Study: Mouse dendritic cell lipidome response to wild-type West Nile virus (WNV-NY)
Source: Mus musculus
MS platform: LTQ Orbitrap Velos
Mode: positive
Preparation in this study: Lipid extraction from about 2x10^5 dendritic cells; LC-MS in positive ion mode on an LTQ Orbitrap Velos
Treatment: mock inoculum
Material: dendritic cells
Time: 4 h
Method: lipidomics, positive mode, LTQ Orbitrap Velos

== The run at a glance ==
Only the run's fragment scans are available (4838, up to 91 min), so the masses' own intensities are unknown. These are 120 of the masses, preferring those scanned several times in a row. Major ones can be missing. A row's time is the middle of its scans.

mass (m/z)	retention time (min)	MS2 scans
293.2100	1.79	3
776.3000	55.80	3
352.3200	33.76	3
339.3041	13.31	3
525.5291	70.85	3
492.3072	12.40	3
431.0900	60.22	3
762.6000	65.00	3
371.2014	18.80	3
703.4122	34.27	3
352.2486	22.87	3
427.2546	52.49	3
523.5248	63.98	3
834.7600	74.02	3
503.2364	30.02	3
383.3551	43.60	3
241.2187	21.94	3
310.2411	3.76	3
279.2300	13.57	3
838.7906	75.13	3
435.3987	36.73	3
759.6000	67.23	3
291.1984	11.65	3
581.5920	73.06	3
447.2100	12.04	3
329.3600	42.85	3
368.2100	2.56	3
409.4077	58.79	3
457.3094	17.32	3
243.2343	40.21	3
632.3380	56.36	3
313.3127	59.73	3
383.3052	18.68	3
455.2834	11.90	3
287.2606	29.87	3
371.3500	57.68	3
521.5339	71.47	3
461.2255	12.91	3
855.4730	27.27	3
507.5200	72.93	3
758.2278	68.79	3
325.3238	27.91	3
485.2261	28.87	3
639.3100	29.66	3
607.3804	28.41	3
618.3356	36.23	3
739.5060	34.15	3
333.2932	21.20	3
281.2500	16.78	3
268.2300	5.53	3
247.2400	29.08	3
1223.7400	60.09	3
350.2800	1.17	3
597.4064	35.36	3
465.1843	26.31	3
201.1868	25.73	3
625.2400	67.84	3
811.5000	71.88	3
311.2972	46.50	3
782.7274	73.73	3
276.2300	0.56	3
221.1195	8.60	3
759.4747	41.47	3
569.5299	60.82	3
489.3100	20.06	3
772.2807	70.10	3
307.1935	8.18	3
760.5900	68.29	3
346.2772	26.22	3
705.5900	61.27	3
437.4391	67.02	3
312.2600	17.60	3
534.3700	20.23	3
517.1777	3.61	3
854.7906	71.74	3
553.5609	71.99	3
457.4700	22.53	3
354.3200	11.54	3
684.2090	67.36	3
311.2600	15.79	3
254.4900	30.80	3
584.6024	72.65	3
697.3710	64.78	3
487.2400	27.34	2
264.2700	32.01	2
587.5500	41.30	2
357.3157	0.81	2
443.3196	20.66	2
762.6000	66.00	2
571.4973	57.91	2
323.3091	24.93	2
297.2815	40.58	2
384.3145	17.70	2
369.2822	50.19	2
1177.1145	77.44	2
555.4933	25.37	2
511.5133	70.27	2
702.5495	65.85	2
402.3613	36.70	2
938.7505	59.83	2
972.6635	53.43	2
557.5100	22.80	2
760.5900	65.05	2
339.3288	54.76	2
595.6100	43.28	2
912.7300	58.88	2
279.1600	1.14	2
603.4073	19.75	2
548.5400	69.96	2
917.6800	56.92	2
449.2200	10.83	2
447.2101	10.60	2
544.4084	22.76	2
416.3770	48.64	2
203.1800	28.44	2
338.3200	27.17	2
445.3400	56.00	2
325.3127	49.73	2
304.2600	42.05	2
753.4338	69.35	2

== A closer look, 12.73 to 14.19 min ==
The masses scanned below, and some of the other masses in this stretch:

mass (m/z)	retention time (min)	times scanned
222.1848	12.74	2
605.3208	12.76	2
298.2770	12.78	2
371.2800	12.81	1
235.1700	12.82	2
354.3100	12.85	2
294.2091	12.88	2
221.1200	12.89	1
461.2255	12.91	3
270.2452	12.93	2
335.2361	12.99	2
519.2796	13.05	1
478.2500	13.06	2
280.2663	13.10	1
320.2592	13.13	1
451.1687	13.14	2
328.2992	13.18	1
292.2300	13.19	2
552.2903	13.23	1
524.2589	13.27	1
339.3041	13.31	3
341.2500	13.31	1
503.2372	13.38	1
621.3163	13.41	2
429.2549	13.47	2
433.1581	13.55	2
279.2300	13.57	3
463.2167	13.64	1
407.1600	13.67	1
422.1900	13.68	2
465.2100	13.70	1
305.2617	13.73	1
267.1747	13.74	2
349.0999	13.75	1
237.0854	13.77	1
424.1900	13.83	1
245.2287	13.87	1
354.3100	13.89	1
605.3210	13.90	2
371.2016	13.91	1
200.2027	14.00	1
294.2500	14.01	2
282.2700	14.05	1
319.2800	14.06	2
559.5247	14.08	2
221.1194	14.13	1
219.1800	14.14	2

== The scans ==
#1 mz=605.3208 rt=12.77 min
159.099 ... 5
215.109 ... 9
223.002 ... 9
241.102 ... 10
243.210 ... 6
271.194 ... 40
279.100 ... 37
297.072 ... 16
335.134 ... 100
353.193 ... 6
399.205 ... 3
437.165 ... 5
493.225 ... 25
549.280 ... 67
Ion formula C33H51O6P2+; adduct and structure open. A better scan would help confirm this.

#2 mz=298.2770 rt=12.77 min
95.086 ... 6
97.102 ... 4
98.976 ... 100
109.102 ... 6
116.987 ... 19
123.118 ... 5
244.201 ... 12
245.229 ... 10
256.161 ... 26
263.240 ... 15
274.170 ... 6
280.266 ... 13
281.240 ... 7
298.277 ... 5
Losses from the precursor: H2O to 280.266, H2O + NH3 to 263.240. Tentative composition C18H36NO2+.

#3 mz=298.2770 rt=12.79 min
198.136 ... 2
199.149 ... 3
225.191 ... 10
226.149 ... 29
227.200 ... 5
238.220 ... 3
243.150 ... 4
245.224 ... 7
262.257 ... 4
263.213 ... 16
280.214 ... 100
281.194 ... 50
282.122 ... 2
Tentative composition C18H36NO2+. Some main peaks are unassigned, so the spectrum may be mixed.

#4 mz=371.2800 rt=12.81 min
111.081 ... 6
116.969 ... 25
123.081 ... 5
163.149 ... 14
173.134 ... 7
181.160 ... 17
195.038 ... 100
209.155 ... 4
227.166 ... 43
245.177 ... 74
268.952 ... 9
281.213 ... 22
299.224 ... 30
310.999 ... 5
Low-mass fragments fit 173.134 C13H17+, 163.149 C12H19+, 111.081 C7H11O+.

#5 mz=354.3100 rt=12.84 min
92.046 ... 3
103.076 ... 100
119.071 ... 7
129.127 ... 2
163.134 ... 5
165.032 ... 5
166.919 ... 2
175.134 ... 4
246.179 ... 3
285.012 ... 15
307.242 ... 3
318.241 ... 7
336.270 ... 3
Low-mass fragments fit 119.071 C5H11O3+, 103.076 C5H11O2+.

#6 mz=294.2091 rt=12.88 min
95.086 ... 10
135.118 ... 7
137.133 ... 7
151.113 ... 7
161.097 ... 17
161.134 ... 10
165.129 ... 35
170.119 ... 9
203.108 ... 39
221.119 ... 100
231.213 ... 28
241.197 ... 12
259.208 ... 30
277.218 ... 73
C17H28NO3+; most likely C17H24O3 as [M+NH4]+. No structure assigned.

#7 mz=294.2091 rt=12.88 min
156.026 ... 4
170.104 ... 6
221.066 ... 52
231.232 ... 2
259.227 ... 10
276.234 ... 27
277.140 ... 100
Tentative composition C17H28NO3+. Some main peaks are unassigned, so the spectrum may be mixed.

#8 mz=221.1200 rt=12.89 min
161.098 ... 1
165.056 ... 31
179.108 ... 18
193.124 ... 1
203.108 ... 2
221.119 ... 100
Losses from the precursor: C2H2O to 179.108, C4H8 to 165.056. C13H17O3+; most likely C13H16O3 as [M+H]+. No structure assigned.

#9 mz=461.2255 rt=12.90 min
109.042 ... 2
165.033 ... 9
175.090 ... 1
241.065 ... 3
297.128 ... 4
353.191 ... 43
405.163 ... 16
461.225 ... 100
Losses from the precursor: C4H8 to 405.163. Candidate ion formulas, none certain: C22H39O6P2+ 0.44.

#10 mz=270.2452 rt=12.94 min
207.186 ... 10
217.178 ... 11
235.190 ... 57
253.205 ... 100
Tentative composition C16H32NO2+.

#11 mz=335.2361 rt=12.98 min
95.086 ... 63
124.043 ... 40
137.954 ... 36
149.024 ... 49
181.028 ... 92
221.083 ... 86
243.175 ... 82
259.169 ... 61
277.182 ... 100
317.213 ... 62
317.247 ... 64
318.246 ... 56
Tentative composition C19H31N2O3+.

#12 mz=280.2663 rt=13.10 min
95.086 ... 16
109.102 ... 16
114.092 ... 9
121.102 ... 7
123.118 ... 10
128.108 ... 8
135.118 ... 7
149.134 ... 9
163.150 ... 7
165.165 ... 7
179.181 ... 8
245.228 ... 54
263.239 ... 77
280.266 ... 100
Losses from the precursor: NH3 to 263.239, H2O + NH3 to 245.228. Likely the lipid FA 18:2 amide (C18H33NO, [M+H]+).

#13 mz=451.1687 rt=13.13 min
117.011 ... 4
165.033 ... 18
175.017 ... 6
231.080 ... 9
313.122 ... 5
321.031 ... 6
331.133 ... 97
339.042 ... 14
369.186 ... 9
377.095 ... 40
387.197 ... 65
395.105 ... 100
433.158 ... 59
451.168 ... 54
Losses from the precursor: H2O to 433.158, C4H8 to 395.105. Candidate ion formulas, none certain: C19H33O8P2+ 0.63; C24H29NaO5P+ 0.09. If right, neutral C19H32O8P2, [M+H]+.

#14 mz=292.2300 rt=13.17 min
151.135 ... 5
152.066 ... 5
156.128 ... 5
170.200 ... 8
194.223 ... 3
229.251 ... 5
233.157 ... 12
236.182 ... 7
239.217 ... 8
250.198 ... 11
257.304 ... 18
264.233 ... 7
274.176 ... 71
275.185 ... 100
Losses from the precursor: C3H9N to 233.157. Tentative composition C18H30NO2+. Some main peaks are unassigned, so the spectrum may be mixed.

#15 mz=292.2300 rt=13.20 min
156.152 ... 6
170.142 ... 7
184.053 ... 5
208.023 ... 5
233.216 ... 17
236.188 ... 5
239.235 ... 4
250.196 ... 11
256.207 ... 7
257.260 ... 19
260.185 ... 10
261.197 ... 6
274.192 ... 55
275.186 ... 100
Tentative composition C18H30NO2+.

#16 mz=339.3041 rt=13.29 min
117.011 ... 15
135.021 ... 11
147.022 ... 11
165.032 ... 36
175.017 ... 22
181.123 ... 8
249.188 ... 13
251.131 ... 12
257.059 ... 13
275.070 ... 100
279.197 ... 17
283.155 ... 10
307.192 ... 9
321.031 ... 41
Unknown.

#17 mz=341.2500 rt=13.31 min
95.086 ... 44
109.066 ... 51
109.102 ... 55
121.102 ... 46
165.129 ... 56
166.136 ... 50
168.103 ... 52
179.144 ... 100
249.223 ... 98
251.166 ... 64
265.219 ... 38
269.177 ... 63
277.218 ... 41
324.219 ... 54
Low-mass fragments fit 165.129 C11H17O+, 121.102 C9H13+, 109.102 C8H13+, 109.066 C7H9O+, 95.086 C7H11+.

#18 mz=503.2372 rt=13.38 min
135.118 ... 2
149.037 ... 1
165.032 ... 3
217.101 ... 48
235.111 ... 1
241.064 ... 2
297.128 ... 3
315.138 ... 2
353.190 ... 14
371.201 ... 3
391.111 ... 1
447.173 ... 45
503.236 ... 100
Losses from the precursor: C4H8 to 447.173. Candidate ion formulas, none certain: C24H41O7P2+ 0.80. If right, neutral C24H40O7P2, [M+H]+.

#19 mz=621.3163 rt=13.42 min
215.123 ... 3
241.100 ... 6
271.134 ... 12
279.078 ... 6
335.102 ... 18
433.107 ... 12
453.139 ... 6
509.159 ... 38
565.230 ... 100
Ion formula C33H51O7P2+; adduct and structure open. A better scan would help confirm this. Some main peaks are unassigned, so the spectrum may be mixed.

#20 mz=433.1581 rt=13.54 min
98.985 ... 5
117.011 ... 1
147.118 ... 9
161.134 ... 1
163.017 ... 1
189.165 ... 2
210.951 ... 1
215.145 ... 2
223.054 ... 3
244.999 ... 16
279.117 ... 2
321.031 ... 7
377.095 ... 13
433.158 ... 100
Losses from the precursor: C4H8 to 377.095. Low-mass fragments fit 161.134 C12H17+, 147.118 C11H15+. Candidate ion formulas, none certain: C19H31O7P2+ 0.34.

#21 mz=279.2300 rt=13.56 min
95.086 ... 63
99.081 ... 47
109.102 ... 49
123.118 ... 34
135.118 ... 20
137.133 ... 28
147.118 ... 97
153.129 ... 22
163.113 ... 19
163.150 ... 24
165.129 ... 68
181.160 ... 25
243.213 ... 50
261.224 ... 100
Low-mass fragments fit 99.081 C6H11O+.

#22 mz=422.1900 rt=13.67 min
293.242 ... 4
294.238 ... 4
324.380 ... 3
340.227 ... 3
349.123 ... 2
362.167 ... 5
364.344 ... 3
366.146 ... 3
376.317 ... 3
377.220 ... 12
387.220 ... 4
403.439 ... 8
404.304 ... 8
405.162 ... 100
Losses from the precursor: NH3 to 405.162. Fragment formulas: 405.162 C27H21N2O2+, 362.167 C25H20N3+. Tentative composition C27H24N3O2+.

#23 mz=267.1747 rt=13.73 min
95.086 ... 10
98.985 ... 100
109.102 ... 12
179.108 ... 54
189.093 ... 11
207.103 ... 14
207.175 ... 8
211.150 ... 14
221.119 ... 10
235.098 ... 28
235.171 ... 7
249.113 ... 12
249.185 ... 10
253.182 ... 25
Low-mass fragments fit 109.102 C8H13+, 95.086 C7H11+.

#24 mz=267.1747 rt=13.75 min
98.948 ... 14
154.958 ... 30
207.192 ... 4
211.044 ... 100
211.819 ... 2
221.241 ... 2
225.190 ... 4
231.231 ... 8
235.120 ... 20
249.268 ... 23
Tentative composition C12H28O4P+. A better scan would help confirm this. Some main peaks are unassigned, so the spectrum may be mixed.

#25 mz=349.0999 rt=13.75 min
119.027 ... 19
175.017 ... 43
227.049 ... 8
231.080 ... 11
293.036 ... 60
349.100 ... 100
Losses from the precursor: C4H8 to 293.036. Candidate ion formulas, none certain: C14H23O6P2+ 0.27.

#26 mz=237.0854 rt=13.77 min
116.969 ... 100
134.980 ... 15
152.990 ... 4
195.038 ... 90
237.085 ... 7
Likely calcium adduct ion: CaC8H21O3S+.

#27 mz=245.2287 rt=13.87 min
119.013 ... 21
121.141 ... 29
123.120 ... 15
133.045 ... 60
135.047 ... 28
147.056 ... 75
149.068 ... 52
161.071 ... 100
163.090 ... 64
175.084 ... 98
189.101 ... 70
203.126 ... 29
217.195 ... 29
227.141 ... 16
Tentative composition C18H29+. A better scan would help confirm this. Some main peaks are unassigned, so the spectrum may be mixed.

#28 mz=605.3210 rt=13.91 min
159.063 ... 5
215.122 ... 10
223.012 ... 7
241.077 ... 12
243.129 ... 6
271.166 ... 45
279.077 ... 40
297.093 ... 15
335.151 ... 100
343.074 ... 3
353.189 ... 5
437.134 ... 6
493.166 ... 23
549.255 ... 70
Ion formula C33H51O6P2+; adduct and structure open. A better scan would help confirm this.

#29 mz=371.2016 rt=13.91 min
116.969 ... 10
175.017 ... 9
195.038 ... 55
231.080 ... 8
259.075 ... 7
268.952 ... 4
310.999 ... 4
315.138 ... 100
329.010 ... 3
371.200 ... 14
Losses from the precursor: C4H8 to 315.138. Candidate ion formulas, none certain: C19H32O5P+ 0.29.

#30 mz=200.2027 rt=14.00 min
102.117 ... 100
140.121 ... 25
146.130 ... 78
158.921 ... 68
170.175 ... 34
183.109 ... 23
Ion formula C12H26NO+; adduct and structure open. Some main peaks are unassigned, so the spectrum may be mixed.

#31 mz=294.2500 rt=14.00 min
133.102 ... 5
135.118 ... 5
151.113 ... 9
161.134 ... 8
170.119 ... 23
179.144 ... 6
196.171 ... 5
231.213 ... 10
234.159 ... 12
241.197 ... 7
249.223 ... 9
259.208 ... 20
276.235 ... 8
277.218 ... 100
No confident match or formula.

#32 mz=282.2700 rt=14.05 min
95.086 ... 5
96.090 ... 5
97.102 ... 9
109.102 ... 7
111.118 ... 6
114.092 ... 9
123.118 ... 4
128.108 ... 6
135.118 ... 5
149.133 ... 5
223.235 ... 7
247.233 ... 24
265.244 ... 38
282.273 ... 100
Losses from the precursor: NH3 to 265.244, H2O + NH3 to 247.233.

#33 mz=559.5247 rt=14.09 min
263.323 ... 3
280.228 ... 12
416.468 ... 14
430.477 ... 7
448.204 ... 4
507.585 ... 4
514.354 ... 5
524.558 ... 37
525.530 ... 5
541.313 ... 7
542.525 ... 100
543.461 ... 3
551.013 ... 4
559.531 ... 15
Tentative composition C36H67N2O2+. A better scan would help confirm this. Some main peaks are unassigned, so the spectrum may be mixed.

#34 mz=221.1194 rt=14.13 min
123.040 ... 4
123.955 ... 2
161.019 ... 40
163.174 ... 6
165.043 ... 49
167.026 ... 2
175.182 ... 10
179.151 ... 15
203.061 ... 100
Tentative composition C13H17O3+. May be an in-source fragment. Some main peaks are unassigned, so the spectrum may be mixed.

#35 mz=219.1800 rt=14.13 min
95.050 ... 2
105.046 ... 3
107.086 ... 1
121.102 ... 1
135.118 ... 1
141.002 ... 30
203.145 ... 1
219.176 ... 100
No confident match or formula.

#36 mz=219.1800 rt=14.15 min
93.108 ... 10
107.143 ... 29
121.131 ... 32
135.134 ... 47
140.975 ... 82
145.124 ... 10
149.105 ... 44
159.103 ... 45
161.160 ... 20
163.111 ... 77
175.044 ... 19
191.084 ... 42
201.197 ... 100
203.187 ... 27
Unknown.

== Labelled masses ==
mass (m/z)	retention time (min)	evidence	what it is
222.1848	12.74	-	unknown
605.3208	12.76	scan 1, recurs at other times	probably C33H51O6P2+ (perhaps background, or a peak's tail)
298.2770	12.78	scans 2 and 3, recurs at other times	tentatively C18H36NO2+ (perhaps background, or a peak's tail)
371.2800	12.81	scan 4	unknown
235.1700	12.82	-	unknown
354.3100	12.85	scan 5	unknown
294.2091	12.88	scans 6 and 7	probably C17H24O3 [M+NH4]+
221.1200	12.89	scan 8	probably C13H16O3 [M+H]+
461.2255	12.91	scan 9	unknown
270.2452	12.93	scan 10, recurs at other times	tentatively C16H32NO2+ (perhaps background, or a peak's tail)
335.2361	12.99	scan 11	tentatively C19H31N2O3+
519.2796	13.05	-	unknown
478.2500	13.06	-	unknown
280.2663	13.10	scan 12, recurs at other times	likely FA 18:2 amide, C18H33NO [M+H]+ (perhaps background, or a peak's tail)
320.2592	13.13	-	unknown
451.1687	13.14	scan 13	unknown
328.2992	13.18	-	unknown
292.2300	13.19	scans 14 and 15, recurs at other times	tentatively C18H30NO2+ (the spectrum may be mixed) (perhaps background, or a peak's tail)
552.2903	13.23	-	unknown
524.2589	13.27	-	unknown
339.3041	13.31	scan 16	unknown
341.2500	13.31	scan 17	unknown
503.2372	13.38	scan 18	unknown
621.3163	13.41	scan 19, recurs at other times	probably C33H51O7P2+ (the spectrum may be mixed) (perhaps background, or a peak's tail)
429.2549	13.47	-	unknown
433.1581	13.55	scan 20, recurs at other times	unknown (perhaps background, or a peak's tail)
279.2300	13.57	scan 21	unknown
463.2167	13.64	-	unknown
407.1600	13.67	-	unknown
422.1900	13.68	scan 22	tentatively C27H24N3O2+
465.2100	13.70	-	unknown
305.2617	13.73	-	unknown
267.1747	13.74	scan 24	tentatively C12H28O4P+ (the spectrum may be mixed)
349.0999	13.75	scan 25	unknown
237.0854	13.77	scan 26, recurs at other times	probably a calcium adduct ion (perhaps background, or a peak's tail)
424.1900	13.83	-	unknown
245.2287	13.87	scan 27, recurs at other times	tentatively C18H29+ (the spectrum may be mixed) (perhaps background, or a peak's tail)
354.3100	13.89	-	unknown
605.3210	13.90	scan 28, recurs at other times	probably C33H51O6P2+ (perhaps background, or a peak's tail)
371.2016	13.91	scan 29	unknown
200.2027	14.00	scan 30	probably C12H26NO+ (the spectrum may be mixed)
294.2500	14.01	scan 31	unknown
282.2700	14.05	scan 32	unknown
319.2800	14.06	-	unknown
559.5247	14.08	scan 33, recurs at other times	tentatively C36H67N2O2+ (the spectrum may be mixed) (perhaps background, or a peak's tail)
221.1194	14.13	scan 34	tentatively C13H17O3+ (the spectrum may be mixed)
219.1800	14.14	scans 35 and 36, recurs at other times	unknown (perhaps background, or a peak's tail)